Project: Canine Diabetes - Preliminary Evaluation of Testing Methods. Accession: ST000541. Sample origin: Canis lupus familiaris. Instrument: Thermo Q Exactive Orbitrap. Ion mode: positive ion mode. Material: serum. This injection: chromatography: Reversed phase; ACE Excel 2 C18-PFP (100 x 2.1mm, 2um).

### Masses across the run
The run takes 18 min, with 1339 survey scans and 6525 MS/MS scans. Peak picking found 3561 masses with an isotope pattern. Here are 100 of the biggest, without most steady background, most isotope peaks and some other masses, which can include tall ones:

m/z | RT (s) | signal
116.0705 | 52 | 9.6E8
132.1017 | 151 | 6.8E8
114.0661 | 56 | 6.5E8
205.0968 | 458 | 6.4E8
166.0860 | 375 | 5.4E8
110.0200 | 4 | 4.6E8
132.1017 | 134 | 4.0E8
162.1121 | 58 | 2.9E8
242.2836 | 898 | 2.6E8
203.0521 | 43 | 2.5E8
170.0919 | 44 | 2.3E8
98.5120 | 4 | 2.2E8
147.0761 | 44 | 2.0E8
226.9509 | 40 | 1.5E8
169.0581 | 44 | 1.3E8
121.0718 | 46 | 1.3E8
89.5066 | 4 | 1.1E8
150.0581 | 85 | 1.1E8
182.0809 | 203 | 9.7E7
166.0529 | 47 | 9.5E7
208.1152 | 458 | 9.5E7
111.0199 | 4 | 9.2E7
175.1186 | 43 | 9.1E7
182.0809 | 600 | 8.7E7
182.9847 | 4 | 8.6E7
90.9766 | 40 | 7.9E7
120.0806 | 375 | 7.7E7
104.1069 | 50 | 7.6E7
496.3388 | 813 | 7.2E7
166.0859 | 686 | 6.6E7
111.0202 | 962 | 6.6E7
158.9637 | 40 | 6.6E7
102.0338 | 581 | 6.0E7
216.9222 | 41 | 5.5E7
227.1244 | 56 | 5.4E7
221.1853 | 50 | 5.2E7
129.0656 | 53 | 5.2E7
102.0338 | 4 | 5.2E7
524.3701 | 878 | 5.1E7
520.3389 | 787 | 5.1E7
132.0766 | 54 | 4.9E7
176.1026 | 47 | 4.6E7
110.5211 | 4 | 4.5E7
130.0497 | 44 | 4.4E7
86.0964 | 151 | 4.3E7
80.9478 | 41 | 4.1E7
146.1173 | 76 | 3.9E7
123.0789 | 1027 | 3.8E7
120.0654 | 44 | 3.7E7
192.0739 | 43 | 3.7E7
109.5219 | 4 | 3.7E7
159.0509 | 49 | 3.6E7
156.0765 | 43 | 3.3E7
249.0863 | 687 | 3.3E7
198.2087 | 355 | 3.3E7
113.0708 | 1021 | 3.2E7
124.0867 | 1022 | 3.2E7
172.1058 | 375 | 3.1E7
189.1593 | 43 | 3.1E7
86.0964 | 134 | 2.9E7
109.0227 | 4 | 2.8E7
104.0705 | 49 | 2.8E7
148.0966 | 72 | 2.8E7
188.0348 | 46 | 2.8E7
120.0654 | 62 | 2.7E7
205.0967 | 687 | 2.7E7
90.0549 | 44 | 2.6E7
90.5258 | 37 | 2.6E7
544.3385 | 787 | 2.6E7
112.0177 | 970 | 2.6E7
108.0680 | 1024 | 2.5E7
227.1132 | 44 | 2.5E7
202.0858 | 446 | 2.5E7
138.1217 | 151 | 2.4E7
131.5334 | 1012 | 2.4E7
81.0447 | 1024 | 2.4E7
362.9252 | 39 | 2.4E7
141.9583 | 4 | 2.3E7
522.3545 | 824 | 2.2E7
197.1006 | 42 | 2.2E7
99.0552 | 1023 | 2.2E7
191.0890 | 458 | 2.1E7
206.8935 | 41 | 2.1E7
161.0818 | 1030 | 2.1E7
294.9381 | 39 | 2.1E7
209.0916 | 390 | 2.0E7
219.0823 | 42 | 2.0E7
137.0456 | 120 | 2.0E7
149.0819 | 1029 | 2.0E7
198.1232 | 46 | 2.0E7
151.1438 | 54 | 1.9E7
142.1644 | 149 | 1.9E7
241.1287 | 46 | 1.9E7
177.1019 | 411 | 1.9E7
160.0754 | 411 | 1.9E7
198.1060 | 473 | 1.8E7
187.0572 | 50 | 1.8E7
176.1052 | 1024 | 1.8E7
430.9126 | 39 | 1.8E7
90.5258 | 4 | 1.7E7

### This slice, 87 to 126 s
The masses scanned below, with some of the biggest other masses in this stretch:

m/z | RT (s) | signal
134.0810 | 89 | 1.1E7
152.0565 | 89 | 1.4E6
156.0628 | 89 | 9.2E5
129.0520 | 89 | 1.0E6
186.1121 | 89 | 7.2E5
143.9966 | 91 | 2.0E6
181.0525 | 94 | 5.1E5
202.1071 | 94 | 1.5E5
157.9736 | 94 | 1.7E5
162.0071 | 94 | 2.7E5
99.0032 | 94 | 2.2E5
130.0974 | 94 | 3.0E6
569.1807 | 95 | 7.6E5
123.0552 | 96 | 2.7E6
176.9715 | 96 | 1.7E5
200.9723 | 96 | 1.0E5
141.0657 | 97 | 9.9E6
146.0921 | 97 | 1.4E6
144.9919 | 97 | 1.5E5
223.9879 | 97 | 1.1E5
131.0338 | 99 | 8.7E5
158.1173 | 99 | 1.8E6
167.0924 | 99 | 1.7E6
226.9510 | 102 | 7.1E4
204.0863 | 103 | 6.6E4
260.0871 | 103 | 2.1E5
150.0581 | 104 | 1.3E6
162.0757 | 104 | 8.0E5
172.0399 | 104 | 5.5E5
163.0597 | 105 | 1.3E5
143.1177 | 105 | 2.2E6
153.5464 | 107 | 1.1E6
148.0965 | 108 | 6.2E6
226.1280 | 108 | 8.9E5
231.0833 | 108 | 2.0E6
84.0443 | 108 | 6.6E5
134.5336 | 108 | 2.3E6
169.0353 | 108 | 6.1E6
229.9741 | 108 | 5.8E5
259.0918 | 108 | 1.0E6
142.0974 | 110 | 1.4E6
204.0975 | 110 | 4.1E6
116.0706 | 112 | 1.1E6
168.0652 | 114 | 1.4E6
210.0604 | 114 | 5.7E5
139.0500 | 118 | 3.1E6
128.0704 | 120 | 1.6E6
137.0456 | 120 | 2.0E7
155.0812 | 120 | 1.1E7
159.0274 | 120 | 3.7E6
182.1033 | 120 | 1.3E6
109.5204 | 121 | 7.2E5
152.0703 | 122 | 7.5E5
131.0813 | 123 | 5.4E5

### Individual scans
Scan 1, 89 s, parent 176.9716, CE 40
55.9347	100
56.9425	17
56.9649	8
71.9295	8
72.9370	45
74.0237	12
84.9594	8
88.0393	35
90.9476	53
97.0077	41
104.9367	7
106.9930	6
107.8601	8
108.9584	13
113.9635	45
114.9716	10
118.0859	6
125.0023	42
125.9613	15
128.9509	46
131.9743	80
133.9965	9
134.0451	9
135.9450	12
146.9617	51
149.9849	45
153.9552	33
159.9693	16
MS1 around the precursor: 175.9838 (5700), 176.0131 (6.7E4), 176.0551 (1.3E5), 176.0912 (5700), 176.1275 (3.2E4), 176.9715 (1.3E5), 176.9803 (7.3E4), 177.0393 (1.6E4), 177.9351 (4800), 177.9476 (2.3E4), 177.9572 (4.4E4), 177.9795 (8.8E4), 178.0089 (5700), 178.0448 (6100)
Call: Reads as inorganic or metal-containing ion. (p = 0.80)

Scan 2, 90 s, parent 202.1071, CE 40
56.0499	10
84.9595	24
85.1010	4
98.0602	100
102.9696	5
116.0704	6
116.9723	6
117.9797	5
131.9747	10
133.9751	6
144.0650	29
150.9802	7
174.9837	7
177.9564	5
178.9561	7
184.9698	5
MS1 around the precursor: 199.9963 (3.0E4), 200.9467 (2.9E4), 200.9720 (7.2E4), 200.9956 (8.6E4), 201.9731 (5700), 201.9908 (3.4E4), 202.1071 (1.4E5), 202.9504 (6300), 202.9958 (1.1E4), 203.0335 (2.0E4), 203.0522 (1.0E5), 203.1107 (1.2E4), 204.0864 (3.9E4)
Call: Composition C9H16NO4+; not identified further. (p = 0.99). Class: Carboxylic acids and derivatives.
Peaks: 144.0650 C6H10NO3+ loss of C3H6O | 116.0704 C5H10NO2+ loss of C4H6O2 | 98.0602 C5H8NO+ | 85.1010 C6H13+ | 56.0499 C3H6N+

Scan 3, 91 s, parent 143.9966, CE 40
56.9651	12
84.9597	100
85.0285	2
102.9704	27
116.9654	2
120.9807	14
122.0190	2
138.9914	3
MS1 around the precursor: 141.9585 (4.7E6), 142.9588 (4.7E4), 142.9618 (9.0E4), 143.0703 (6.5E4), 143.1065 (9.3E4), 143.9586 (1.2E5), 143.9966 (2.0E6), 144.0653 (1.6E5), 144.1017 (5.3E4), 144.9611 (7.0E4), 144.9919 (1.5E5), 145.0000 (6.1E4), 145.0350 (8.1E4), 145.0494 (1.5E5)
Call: Reads as inorganic or metal-containing ion. (p = 0.80)

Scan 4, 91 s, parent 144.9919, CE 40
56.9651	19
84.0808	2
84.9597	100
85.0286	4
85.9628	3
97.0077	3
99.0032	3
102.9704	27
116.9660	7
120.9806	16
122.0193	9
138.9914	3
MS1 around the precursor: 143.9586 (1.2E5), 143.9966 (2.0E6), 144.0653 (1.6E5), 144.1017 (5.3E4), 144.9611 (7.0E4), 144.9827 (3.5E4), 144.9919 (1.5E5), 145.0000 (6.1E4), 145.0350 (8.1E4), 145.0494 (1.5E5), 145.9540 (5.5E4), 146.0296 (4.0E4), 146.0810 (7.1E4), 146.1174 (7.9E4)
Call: Reads as inorganic or metal-containing ion. (p = 0.80) The spectrum may be mixed.

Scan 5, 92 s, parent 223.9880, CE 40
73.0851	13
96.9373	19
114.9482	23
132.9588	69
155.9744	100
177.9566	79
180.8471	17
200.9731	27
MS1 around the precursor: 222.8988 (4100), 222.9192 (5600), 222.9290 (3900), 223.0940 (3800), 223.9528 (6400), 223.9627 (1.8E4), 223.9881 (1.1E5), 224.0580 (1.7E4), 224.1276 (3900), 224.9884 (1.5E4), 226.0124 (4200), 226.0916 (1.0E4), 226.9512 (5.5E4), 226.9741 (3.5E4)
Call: Reads as inorganic or metal-containing ion. (p = 0.80)

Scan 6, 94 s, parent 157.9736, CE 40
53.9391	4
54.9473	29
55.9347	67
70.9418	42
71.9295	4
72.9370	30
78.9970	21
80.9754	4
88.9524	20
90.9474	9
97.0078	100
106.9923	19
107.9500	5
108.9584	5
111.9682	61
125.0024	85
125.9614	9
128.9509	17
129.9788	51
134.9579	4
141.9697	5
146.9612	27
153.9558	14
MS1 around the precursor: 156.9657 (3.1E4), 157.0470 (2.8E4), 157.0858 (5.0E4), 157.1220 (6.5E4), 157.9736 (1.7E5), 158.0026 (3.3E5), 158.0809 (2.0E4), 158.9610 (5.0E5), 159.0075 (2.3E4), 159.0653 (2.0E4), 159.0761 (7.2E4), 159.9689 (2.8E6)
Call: Reads as inorganic or metal-containing ion. (p = 0.80) The spectrum may be mixed.

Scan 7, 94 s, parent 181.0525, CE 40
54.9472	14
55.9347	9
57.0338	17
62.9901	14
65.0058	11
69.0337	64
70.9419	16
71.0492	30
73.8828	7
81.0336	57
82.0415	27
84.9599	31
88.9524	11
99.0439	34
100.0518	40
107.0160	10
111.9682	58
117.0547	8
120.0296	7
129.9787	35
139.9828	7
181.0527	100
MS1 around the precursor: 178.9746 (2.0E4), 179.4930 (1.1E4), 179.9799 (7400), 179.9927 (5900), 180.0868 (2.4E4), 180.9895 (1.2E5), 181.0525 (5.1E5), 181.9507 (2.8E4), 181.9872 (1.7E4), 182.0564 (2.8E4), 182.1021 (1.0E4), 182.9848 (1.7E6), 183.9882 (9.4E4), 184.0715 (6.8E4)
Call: Ion formula probably C6H13O4S+. This spectrum alone may not be enough to confirm it. (p = 0.79).
Chance of each structure for C6H14O5S [M+H-H2O]+: C[S+]([O-])CC(O)C(O)C(O)CO (in silico) (12%) | not listed (88%)
Peaks: 181.0527 C6H13O4S+ (precursor) | 117.0547 C5H9O3+ loss of CH4OS | 107.0160 C3H7O2S+ loss of C3H6O2 | 99.0439 C5H7O2+ | 81.0336 C5H5O+ | 71.0492 C4H7O+ | 69.0337 C4H5O+ | 65.0058 CH5OS+ | 62.9901 CH3OS+ | 57.0338 C3H5O+

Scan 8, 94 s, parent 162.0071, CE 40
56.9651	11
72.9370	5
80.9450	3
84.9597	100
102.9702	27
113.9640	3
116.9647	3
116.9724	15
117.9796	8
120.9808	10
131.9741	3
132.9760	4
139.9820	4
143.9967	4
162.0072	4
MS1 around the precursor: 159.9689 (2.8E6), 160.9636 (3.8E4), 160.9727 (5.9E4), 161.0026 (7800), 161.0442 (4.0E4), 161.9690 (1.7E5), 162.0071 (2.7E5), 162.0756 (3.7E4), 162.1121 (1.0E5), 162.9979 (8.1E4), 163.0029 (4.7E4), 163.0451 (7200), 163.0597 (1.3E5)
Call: Reads as metal adduct ion. (p = 0.64) The spectrum may be mixed.

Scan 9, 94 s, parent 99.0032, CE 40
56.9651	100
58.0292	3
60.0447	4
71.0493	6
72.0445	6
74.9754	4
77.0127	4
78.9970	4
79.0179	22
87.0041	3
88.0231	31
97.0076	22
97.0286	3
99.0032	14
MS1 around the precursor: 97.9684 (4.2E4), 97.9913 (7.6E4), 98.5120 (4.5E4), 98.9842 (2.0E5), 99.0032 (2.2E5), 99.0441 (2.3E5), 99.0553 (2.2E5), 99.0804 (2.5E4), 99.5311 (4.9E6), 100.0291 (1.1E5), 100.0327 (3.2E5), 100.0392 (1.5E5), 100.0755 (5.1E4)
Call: Not annotated. The spectrum may be mixed.

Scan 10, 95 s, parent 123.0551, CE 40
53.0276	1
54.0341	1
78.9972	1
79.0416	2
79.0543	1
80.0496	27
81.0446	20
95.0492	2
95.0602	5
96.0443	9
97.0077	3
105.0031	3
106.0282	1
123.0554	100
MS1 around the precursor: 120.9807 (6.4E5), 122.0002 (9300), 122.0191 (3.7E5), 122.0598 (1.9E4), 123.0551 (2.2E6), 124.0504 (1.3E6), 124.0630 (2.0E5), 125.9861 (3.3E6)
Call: Composition C6H7N2O+; not identified further. (p = 1.00).
Peaks: 123.0554 C6H7N2O+ (precursor) | 96.0443 C5H6NO+ loss of HCN | 95.0602 C5H7N2+ loss of CO | 81.0446 C4H5N2+ loss of C2H2O | 80.0496 C5H6N+ loss of HNCO

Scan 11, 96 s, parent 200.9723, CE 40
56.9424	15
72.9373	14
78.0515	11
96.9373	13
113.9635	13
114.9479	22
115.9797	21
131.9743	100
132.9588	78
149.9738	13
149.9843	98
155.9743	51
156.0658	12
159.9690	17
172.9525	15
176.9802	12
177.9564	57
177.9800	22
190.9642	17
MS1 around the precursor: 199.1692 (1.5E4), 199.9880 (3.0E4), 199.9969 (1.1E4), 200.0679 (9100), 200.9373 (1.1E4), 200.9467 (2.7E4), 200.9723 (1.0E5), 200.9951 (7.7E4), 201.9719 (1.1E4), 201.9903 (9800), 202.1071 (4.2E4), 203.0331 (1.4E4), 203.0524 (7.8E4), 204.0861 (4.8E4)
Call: Reads as inorganic or metal-containing ion. (p = 0.80) The spectrum may be mixed.

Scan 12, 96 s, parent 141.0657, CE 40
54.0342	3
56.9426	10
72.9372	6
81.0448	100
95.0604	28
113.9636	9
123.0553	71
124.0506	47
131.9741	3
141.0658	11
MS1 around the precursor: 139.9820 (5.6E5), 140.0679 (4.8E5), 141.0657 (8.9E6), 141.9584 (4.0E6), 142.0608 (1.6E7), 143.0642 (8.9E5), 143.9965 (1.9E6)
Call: [M+H]+ of C6H8N2O2; best candidate, uncertain: imidazole propionate, O=C(O)CCc1c[nH]cn1. (p = 0.67). Class: Azoles.
Chance of each structure for C6H8N2O2 [M+H]+: imidazole propionate, O=C(O)CCc1c[nH]cn1 (67%) | 2-(1,2-dihydropyrazin-2-yl)acetic acid, O=C(O)CC1C=NC=CN1 (11%) | 2-(1,2-dihydropyrimidin-2-yl)acetic acid, O=C(O)CC1N=CC=CN1 (5%) | not listed (17%)
Peaks: 141.0658 C6H9N2O2+ (precursor) | 123.0553 C6H7N2O+ loss of H2O | 95.0604 C5H7N2+ loss of CH2O2 | 81.0448 C4H5N2+ loss of C2H4O2

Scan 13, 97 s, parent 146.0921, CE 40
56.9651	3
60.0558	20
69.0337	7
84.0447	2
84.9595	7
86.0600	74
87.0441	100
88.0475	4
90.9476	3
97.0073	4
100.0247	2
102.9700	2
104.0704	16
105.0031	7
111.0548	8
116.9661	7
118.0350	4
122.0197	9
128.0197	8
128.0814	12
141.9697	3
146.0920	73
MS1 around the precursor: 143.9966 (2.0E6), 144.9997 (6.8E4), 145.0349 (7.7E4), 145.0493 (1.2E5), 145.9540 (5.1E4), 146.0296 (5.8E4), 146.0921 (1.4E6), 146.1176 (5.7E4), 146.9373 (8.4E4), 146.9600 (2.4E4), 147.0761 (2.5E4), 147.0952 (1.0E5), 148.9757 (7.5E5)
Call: Putatively 4-guanidinobutanoic acid (C5H11N3O2, [M+H]+): N=C(N)NCCCC(=O)O Regioisomers cannot be ruled out by MS2.
Peaks: 146.0920 C5H12N3O2+ (precursor) | 128.0814 C5H10N3O+ loss of H2O | 111.0548 C5H7N2O+ loss of H2O + NH3 | 104.0704 C4H10NO2+ loss of CH2N2 | 87.0441 C4H7O2+ from *CCCC(=O)O | 86.0600 C4H8NO+ loss of CH4N2O | 69.0337 C4H5O+ loss of CH7N3O

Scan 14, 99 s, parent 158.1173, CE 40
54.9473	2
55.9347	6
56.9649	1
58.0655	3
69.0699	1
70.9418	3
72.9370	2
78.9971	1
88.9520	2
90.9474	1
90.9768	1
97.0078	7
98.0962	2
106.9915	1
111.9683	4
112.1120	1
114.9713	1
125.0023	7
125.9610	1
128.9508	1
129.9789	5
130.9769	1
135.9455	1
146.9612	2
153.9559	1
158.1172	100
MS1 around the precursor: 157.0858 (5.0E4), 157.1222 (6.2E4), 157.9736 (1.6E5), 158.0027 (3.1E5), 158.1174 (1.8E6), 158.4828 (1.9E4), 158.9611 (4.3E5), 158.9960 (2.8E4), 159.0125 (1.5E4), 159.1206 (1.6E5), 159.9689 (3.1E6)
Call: Ion formula probably C8H16NO2+. This spectrum alone may not be enough to confirm it.

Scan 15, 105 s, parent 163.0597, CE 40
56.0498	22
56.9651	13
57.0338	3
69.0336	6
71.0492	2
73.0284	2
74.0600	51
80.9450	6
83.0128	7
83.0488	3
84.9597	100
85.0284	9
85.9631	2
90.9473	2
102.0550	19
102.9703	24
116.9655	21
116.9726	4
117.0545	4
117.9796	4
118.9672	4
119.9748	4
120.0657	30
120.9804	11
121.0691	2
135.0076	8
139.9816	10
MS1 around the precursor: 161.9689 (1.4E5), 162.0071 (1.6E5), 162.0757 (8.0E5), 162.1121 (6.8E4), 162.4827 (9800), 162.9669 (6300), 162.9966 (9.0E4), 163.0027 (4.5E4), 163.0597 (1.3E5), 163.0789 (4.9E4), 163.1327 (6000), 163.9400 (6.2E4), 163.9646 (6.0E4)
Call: Ion formula probably C6H11O5+. Some main peaks are unassigned, so the spectrum may be mixed. The spectrum may be mixed.

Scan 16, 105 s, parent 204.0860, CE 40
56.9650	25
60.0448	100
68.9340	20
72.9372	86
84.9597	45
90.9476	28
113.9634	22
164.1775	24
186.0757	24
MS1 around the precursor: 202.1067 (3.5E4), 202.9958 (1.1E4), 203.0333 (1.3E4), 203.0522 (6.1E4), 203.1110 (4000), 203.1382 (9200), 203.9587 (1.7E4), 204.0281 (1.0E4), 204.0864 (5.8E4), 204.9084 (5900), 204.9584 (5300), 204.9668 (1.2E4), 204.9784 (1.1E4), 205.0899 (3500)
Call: Ion formula probably C8H14NO5+. Some main peaks are unassigned, so the spectrum may be mixed.

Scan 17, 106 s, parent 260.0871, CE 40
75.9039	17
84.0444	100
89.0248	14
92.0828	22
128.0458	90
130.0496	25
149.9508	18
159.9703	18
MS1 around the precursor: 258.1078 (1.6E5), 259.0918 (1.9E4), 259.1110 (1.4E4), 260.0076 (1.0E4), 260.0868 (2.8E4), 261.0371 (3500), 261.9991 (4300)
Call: Composition C9H14N3O6+; not identified further. (p = 1.00).
Peaks: 128.0458 C4H6N3O2+ | 84.0444 C4H6NO+

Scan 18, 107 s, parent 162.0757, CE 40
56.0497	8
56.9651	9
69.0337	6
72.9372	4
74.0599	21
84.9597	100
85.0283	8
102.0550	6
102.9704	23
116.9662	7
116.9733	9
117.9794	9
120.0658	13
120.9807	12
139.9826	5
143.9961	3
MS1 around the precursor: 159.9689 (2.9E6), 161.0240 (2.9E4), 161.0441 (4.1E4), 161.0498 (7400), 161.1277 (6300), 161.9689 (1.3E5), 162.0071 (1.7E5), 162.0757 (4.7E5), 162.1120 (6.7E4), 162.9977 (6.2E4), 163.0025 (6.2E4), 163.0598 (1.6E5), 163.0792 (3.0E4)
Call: Ion C6H12NO4+, likely [M+H]+ of C6H11NO4; structure open. Some main peaks are unassigned, so the spectrum may be mixed.

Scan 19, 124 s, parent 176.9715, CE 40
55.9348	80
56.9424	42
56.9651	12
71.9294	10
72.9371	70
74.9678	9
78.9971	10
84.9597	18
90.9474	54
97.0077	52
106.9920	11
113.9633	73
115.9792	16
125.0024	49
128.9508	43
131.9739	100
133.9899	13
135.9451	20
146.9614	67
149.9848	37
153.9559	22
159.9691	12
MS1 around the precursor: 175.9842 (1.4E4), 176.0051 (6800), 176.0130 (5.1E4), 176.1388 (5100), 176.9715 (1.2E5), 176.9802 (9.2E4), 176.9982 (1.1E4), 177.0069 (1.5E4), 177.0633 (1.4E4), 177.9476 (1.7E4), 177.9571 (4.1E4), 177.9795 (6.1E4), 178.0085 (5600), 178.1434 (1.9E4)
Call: Reads as inorganic or metal-containing ion. (p = 0.80) The spectrum may be mixed.

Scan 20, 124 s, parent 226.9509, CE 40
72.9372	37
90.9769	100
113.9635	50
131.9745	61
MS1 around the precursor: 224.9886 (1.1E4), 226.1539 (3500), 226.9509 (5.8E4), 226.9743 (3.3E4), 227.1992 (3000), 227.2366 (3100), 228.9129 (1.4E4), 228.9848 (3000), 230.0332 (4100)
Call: Reads as salt cluster ion. (p = 0.80)

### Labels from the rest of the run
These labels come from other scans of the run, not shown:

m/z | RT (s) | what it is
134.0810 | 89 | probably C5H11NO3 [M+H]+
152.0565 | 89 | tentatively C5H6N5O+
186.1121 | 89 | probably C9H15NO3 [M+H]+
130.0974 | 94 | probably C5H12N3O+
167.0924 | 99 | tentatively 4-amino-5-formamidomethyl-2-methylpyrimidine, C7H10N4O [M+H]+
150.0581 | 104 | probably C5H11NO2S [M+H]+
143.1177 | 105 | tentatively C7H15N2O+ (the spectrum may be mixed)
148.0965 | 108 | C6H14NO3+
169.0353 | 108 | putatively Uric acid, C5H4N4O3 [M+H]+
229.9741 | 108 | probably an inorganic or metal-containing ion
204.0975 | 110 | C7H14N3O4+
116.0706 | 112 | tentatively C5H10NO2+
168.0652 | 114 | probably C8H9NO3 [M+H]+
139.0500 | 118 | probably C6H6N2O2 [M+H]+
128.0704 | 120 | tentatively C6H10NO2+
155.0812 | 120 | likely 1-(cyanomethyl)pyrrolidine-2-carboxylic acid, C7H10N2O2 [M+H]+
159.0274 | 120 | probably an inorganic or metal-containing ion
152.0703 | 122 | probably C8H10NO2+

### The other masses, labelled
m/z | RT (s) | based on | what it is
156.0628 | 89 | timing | probably [M+Na]+ of the molecule that gives 134.0810 (C5H11NO3)
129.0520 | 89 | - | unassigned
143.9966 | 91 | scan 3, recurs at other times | probably an inorganic or metal-containing ion (perhaps background, or a peak's tail)
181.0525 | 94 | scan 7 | tentatively C6H13O4S+
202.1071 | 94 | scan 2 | C9H16NO4+
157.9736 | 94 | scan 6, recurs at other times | probably an inorganic or metal-containing ion (perhaps background, or a peak's tail)
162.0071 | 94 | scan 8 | probably a metal adduct ion
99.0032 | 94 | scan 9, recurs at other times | unassigned (perhaps background, or a peak's tail)
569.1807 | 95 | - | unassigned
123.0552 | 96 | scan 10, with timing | probably [M+H-H2O]+ of the molecule that gives 141.0657 (tentatively imidazole propionate)
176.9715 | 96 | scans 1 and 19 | probably an inorganic or metal-containing ion
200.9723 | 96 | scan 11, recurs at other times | probably an inorganic or metal-containing ion (perhaps background, or a peak's tail)
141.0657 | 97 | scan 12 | tentatively imidazole propionate, C6H8N2O2 [M+H]+
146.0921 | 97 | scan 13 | putatively 4-guanidinobutanoic acid, C5H11N3O2 [M+H]+
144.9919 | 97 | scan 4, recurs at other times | probably an inorganic or metal-containing ion (perhaps background, or a peak's tail)
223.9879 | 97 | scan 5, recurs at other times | probably an inorganic or metal-containing ion (perhaps background, or a peak's tail)
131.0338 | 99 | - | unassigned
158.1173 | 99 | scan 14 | tentatively C8H16NO2+
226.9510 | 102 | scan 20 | probably a salt cluster ion
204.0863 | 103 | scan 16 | tentatively C8H14NO5+ (the spectrum may be mixed)
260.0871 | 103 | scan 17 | C9H14N3O6+
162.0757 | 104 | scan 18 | probably C6H11NO4 [M+H]+ (the spectrum may be mixed)
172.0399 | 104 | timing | probably [M+Na]+ of the molecule that gives 150.0581 (C5H11NO2S)
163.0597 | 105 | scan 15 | tentatively C6H11O5+ (the spectrum may be mixed)
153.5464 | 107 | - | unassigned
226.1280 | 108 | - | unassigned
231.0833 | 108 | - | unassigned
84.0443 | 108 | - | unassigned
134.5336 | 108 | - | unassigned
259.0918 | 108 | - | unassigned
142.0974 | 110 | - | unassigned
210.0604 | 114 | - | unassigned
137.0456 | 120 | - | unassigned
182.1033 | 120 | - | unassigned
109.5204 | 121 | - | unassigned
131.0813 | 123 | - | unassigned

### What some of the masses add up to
- At 89 s, 2 masses probably come from one molecule, C5H11NO3: 134.0810 [M+H]+ and 156.0628 [M+Na]+.
- At 97 s, 2 masses probably come from one molecule, tentatively imidazole propionate (C6H8N2O2): 141.0657 [M+H]+ and 123.0552 [M+H-H2O]+.
- At 104 s, 2 masses probably come from one molecule, C5H11NO2S: 150.0581 [M+H]+ and 172.0399 [M+Na]+.